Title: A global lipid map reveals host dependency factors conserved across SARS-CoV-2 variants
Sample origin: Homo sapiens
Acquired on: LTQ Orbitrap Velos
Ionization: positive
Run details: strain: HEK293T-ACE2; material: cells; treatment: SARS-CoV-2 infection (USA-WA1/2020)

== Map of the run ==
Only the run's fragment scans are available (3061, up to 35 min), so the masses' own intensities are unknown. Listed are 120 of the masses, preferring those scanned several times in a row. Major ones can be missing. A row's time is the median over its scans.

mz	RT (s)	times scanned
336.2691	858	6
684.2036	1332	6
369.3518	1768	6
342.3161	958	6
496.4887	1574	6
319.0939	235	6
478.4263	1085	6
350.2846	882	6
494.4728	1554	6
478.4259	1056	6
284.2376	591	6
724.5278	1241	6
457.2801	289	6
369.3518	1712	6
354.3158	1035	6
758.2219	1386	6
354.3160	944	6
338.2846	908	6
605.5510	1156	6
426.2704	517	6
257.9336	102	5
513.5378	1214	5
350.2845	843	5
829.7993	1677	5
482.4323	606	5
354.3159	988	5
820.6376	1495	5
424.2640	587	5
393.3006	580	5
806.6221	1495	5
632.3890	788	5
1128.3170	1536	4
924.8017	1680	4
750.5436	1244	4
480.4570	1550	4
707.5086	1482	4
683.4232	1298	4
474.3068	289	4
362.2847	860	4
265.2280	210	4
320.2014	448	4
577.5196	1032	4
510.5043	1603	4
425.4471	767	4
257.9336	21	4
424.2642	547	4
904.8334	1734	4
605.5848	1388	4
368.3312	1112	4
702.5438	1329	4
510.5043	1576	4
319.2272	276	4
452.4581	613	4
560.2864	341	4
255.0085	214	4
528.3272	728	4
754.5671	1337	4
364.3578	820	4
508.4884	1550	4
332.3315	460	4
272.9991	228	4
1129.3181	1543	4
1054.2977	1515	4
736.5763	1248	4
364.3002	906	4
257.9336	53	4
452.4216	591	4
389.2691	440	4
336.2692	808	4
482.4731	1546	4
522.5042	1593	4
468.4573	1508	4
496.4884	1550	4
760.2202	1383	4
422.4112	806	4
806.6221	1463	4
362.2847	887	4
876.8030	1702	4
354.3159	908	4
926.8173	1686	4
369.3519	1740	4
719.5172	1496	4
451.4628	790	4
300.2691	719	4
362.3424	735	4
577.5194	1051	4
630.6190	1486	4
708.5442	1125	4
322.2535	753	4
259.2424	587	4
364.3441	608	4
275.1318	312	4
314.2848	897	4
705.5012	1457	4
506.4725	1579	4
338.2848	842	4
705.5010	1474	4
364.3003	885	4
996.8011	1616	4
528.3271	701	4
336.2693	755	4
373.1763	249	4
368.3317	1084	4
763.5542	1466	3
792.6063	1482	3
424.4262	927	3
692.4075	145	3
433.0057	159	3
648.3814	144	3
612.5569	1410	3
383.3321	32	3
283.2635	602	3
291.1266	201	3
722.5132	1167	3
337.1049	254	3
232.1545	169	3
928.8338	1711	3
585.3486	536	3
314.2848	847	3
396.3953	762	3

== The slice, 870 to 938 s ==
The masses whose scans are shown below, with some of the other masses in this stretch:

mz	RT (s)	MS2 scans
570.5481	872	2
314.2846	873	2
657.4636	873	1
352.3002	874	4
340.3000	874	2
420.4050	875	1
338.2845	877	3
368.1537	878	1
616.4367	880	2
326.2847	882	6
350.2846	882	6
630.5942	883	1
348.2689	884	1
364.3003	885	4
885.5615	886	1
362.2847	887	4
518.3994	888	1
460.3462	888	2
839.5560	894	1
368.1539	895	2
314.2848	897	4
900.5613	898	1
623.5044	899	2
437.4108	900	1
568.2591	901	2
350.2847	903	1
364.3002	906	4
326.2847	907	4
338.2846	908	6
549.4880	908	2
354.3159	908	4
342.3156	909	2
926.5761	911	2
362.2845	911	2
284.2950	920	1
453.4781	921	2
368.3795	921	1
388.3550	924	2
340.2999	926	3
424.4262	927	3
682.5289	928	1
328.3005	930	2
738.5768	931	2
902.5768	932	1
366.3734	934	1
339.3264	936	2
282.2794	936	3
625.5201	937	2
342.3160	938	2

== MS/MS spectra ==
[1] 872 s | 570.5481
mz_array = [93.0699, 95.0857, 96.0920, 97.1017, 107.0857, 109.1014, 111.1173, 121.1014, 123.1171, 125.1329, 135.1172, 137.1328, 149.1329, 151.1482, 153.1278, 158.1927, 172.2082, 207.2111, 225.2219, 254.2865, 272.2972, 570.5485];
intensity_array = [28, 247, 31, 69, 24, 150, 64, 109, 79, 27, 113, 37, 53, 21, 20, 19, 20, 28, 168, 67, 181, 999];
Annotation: By mass alone: 153.1278 C10H17O+, 151.1482 C11H19+, 149.1329 C11H17+, 137.1328 C10H17+, 135.1172 C10H15+, 125.1329 C9H17+, 123.1171 C9H15+, 121.1014 C9H13+, 111.1173 C8H15+, 109.1014 C8H13+, 107.0857 C8H11+, 97.1017 C7H13+, 95.0857 C7H11+, 93.0699 C7H9+. No confident formula. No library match.

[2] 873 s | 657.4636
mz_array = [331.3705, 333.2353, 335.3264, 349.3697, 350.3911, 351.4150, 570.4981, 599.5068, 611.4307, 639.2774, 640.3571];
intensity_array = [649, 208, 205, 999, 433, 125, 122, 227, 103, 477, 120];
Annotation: Ion formula C42H61N2O4+; adduct and structure open. This ion alone may not settle the call.

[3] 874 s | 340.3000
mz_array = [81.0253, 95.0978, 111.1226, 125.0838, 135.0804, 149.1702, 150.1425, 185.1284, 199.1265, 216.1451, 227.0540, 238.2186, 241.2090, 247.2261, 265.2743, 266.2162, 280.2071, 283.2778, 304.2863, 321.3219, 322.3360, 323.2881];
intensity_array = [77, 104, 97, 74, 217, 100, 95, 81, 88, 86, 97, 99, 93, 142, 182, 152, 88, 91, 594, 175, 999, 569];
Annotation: By mass alone: 135.0804 C9H11O+. No confident formula. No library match.

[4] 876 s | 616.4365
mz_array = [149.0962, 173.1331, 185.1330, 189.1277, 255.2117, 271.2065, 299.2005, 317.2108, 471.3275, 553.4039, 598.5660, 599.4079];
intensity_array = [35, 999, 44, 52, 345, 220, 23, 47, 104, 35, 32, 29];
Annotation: Likely formula C40H54O4 ([M+NH4]+, ion C40H58NO4+). Class: Prenol lipids.
Annotated peaks: 471.3275: C33H43O2+ | 317.2108: C20H29O3+ | 271.2065: C19H27O+ | 255.2117: C19H27+ | 189.1277: C13H17O+ | 185.1330: C14H17+ | 173.1331: C13H17+

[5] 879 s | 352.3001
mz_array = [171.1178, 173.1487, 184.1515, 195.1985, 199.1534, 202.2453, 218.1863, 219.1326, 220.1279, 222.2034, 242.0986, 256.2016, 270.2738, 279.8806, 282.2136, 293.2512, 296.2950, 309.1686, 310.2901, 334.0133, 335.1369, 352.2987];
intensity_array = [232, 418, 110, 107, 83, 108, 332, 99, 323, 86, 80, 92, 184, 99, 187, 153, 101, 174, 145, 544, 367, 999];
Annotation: Mass differences fit C2H2O to 310.2901. By mass alone: 171.1178 C13H15+. No confident formula. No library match.

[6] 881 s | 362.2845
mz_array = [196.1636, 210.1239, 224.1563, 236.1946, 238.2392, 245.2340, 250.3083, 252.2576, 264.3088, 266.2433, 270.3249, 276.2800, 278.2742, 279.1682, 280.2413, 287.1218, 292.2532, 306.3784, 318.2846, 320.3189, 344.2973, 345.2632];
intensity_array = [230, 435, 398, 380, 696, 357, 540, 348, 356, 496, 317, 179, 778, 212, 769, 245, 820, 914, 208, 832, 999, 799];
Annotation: Ion formula C26H36N+; adduct and structure open. This scan alone may not settle the call. Much of the strong signal is not assigned to this ion.

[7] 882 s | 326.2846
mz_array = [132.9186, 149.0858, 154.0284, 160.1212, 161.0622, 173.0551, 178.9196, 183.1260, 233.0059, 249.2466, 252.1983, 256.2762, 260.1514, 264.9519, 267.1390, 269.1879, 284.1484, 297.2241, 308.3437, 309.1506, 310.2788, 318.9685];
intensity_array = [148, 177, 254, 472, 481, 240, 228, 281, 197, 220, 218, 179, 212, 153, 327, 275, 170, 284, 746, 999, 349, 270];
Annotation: No confident formula. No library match.

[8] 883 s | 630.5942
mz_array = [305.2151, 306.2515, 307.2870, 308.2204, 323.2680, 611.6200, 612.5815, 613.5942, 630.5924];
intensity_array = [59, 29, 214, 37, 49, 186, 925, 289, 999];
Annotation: Ion formula probably C40H76N3O2+.
Possible structures for C40H75N3O2 [M+H]+ (probability): 0.31 Prosopilosine, CC1NC(CCCCCCCCCCC2=CC(CCCCCCCCCCC3CCC(O)C(C)N3)C3CCCN3C2)CCC1O | 0.69 not listed
Annotated peaks: 630.5924: C40H76N3O2+ (precursor) | 613.5942: C40H75N3O+• | 612.5815: C40H74N3O+

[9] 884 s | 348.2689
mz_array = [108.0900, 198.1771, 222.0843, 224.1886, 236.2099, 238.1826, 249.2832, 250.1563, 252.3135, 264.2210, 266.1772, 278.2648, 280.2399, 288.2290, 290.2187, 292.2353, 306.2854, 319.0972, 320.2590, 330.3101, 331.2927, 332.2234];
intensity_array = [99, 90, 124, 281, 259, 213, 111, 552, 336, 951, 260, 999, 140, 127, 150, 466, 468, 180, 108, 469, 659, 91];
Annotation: Ion formula C25H34N+; adduct and structure open. This scan alone may not settle the call. Much of the strong signal is not assigned to this ion.

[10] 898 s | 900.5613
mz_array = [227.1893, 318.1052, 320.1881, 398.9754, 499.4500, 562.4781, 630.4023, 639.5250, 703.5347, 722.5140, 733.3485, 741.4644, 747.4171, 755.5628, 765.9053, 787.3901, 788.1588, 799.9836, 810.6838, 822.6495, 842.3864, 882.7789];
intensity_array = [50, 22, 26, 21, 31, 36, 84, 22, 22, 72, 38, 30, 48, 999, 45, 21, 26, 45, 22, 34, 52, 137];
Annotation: Ion formula C47H83NO13P+; adduct and structure open. Class: Glycerophospholipids. This ion alone may not settle the call.
Annotated peaks: 722.5140: C41H73NO7P+ | 630.4023: C36H56NO8+

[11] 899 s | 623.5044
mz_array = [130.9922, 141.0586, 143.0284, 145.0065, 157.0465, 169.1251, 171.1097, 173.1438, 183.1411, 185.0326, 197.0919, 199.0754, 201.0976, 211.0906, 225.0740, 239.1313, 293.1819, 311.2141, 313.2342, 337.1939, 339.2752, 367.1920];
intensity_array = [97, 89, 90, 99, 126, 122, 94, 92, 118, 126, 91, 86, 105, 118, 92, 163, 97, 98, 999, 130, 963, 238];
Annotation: Ion formula C41H67O4+; adduct and structure open. This scan alone may not settle the call. Much of the strong signal is not assigned to this ion.

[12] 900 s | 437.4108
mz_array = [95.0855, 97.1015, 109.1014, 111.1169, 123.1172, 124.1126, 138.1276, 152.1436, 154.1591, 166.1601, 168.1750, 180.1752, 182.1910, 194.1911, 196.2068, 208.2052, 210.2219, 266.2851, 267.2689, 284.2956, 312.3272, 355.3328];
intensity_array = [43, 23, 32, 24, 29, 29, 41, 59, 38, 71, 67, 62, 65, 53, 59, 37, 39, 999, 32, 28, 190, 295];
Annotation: Ion formula probably C27H53N2O2+.
Annotated peaks: 355.3328: C21H43N2O2+ | 312.3272: C20H42NO+ | 266.2851: C18H36N+ | 196.2068: C13H26N+ | 194.1911: C13H24N+ | 182.1910: C12H24N+ | 180.1752: C12H22N+ | 168.1750: C11H22N+ | 166.1601: C11H20N+ | 152.1436: C10H18N+ | 138.1276: C9H16N+ | 95.0855: C7H11+

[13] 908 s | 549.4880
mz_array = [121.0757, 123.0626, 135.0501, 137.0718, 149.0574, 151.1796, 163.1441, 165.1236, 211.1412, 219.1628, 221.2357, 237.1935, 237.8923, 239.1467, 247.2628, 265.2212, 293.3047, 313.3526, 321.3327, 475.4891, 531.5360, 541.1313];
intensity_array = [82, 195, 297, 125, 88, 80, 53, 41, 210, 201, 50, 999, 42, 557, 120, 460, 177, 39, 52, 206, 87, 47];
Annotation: Ion formula C35H65O4+; adduct and structure open. This scan alone may not settle the call. Much of the strong signal is not assigned to this ion.

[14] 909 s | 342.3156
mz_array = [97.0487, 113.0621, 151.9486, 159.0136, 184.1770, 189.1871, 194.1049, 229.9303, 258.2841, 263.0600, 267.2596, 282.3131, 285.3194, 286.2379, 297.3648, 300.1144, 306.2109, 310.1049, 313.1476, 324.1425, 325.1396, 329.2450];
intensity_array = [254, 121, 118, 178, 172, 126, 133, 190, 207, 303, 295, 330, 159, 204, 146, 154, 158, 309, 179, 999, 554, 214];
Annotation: No confident formula. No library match.

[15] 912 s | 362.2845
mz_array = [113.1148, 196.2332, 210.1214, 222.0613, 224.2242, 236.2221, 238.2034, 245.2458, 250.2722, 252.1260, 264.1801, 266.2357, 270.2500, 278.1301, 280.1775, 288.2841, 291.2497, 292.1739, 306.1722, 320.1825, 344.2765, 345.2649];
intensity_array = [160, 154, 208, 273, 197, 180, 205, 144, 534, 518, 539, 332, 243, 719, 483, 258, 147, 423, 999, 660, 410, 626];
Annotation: Mass differences fit C2H2O3 to 288.2841. No confident formula. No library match.

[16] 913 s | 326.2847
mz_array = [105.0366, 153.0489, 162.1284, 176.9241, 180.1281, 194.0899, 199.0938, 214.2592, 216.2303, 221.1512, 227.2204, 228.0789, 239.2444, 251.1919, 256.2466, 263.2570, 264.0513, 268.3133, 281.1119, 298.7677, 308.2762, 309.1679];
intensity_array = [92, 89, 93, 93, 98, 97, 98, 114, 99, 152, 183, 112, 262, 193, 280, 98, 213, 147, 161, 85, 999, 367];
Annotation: By mass alone: 162.1284 C11H16N+. No confident formula. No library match.

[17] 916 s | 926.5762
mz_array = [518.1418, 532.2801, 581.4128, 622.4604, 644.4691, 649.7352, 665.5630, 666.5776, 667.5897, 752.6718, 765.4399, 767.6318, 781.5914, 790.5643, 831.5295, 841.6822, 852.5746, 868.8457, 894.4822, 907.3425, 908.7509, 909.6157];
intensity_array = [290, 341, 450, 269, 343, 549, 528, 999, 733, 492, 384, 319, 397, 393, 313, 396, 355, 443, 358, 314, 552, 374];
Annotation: Ion formula probably C49H85NO13P+. This scan alone may not settle the call.

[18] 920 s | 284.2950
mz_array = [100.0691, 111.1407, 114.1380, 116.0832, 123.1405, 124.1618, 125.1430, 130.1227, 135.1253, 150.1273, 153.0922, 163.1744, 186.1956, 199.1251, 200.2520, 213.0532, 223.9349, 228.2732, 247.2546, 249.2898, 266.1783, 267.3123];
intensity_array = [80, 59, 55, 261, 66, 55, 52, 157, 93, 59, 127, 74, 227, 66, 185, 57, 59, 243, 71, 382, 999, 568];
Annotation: Ion formula probably C18H38NO+. Much of the strong signal is not assigned to this ion.

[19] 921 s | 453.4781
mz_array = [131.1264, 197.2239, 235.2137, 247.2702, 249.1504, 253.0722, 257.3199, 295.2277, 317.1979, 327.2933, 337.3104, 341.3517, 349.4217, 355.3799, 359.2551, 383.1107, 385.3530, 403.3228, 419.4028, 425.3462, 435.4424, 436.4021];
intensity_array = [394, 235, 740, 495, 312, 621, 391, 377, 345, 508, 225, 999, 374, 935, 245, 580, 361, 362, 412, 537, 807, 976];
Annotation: Ion formula probably C29H61N2O+. This scan alone may not settle the call. Much of the strong signal is not assigned to this ion.

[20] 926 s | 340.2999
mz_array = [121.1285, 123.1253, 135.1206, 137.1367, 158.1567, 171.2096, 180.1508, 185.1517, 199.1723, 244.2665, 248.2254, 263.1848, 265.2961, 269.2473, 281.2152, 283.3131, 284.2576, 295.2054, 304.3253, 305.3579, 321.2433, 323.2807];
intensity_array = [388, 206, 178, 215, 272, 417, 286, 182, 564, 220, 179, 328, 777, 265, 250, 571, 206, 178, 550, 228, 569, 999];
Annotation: Ion formula C24H38N+; adduct and structure open. This scan alone may not settle the call. Much of the strong signal is not assigned to this ion.

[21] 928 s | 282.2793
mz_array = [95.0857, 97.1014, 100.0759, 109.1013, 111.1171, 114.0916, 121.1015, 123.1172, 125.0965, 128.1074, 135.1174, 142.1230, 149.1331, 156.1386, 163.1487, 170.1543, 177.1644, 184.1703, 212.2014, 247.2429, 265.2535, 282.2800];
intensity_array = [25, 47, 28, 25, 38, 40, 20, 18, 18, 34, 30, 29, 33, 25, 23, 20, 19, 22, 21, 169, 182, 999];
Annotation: A weak lead: FA 18:1 amide, C18H35NO, [M+H]+.
Annotated peaks: 282.2800: C18H36NO+ (precursor) | 265.2535: C18H33O+ | 247.2429: C18H31+ | 212.2014: C13H26NO+ | 184.1703: C11H22NO+ | 170.1543: C10H20NO+ | 156.1386: C9H18NO+ | 149.1331: C11H17+ | 142.1230: C8H16NO+ | 135.1174: C10H15+ | 128.1074: C7H14NO+ | 125.0965: C8H13O+ | 123.1172: C9H15+ | 121.1015: C9H13+ | 114.0916: C6H12NO+ | 111.1171: C8H15+ | 109.1013: C8H13+ | 100.0759: C5H10NO+ | 97.1014: C7H13+ | 95.0857: C7H11+

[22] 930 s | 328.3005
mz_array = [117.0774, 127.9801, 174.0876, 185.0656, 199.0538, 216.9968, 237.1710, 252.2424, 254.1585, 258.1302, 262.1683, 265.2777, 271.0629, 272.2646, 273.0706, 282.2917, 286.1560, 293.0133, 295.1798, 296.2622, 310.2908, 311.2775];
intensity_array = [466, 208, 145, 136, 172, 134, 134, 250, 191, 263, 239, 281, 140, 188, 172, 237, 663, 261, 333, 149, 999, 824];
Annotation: Mass differences fit H2O to 310.2908. No confident formula. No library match.

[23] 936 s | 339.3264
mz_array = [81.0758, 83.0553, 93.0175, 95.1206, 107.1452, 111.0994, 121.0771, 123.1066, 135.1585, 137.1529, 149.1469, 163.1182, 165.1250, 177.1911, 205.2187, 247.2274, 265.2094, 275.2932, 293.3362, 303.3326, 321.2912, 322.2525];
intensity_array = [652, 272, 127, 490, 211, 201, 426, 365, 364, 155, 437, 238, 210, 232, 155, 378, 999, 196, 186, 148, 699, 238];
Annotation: Ion formula probably C22H43O2+. Much of the strong signal is not assigned to this ion.

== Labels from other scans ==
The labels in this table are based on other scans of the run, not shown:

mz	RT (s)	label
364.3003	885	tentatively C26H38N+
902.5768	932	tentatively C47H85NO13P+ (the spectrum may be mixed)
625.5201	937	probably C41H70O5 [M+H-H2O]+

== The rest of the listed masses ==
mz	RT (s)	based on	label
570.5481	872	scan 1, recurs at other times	unassigned (perhaps background, or a peak's tail)
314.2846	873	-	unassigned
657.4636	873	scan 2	probably C42H61N2O4+
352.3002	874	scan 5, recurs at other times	unassigned (perhaps background, or a peak's tail)
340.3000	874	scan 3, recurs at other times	unassigned (perhaps background, or a peak's tail)
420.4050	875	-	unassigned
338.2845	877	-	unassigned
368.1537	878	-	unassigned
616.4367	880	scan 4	probably C40H54O4 [M+NH4]+
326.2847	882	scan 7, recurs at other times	unassigned (perhaps background, or a peak's tail)
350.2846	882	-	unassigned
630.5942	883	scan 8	tentatively C40H76N3O2+
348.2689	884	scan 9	probably C25H34N+ (the spectrum may be mixed)
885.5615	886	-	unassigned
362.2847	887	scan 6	probably C26H36N+ (the spectrum may be mixed)
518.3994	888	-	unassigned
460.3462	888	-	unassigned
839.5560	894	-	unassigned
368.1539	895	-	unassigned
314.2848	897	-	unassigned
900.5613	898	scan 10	probably C47H83NO13P+
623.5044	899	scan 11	probably C41H67O4+ (the spectrum may be mixed)
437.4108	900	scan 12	tentatively C27H53N2O2+
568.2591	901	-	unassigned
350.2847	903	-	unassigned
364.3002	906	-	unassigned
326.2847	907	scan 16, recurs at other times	unassigned (perhaps background, or a peak's tail)
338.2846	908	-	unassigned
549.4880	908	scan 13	probably C35H65O4+ (the spectrum may be mixed)
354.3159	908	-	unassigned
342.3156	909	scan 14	unassigned
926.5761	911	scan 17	tentatively C49H85NO13P+
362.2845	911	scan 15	unassigned
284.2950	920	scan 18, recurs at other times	tentatively C18H38NO+ (the spectrum may be mixed) (perhaps background, or a peak's tail)
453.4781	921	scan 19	tentatively C29H61N2O+ (the spectrum may be mixed)
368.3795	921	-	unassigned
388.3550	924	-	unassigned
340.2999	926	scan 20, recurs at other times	probably C24H38N+ (the spectrum may be mixed) (perhaps background, or a peak's tail)
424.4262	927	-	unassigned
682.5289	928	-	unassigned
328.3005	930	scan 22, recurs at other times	unassigned (perhaps background, or a peak's tail)
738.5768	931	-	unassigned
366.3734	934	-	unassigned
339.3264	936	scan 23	tentatively C22H43O2+ (the spectrum may be mixed)
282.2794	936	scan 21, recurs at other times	tentatively FA 18:1 amide, C18H35NO [M+H]+, usually a lab contaminant (perhaps background, or a peak's tail)
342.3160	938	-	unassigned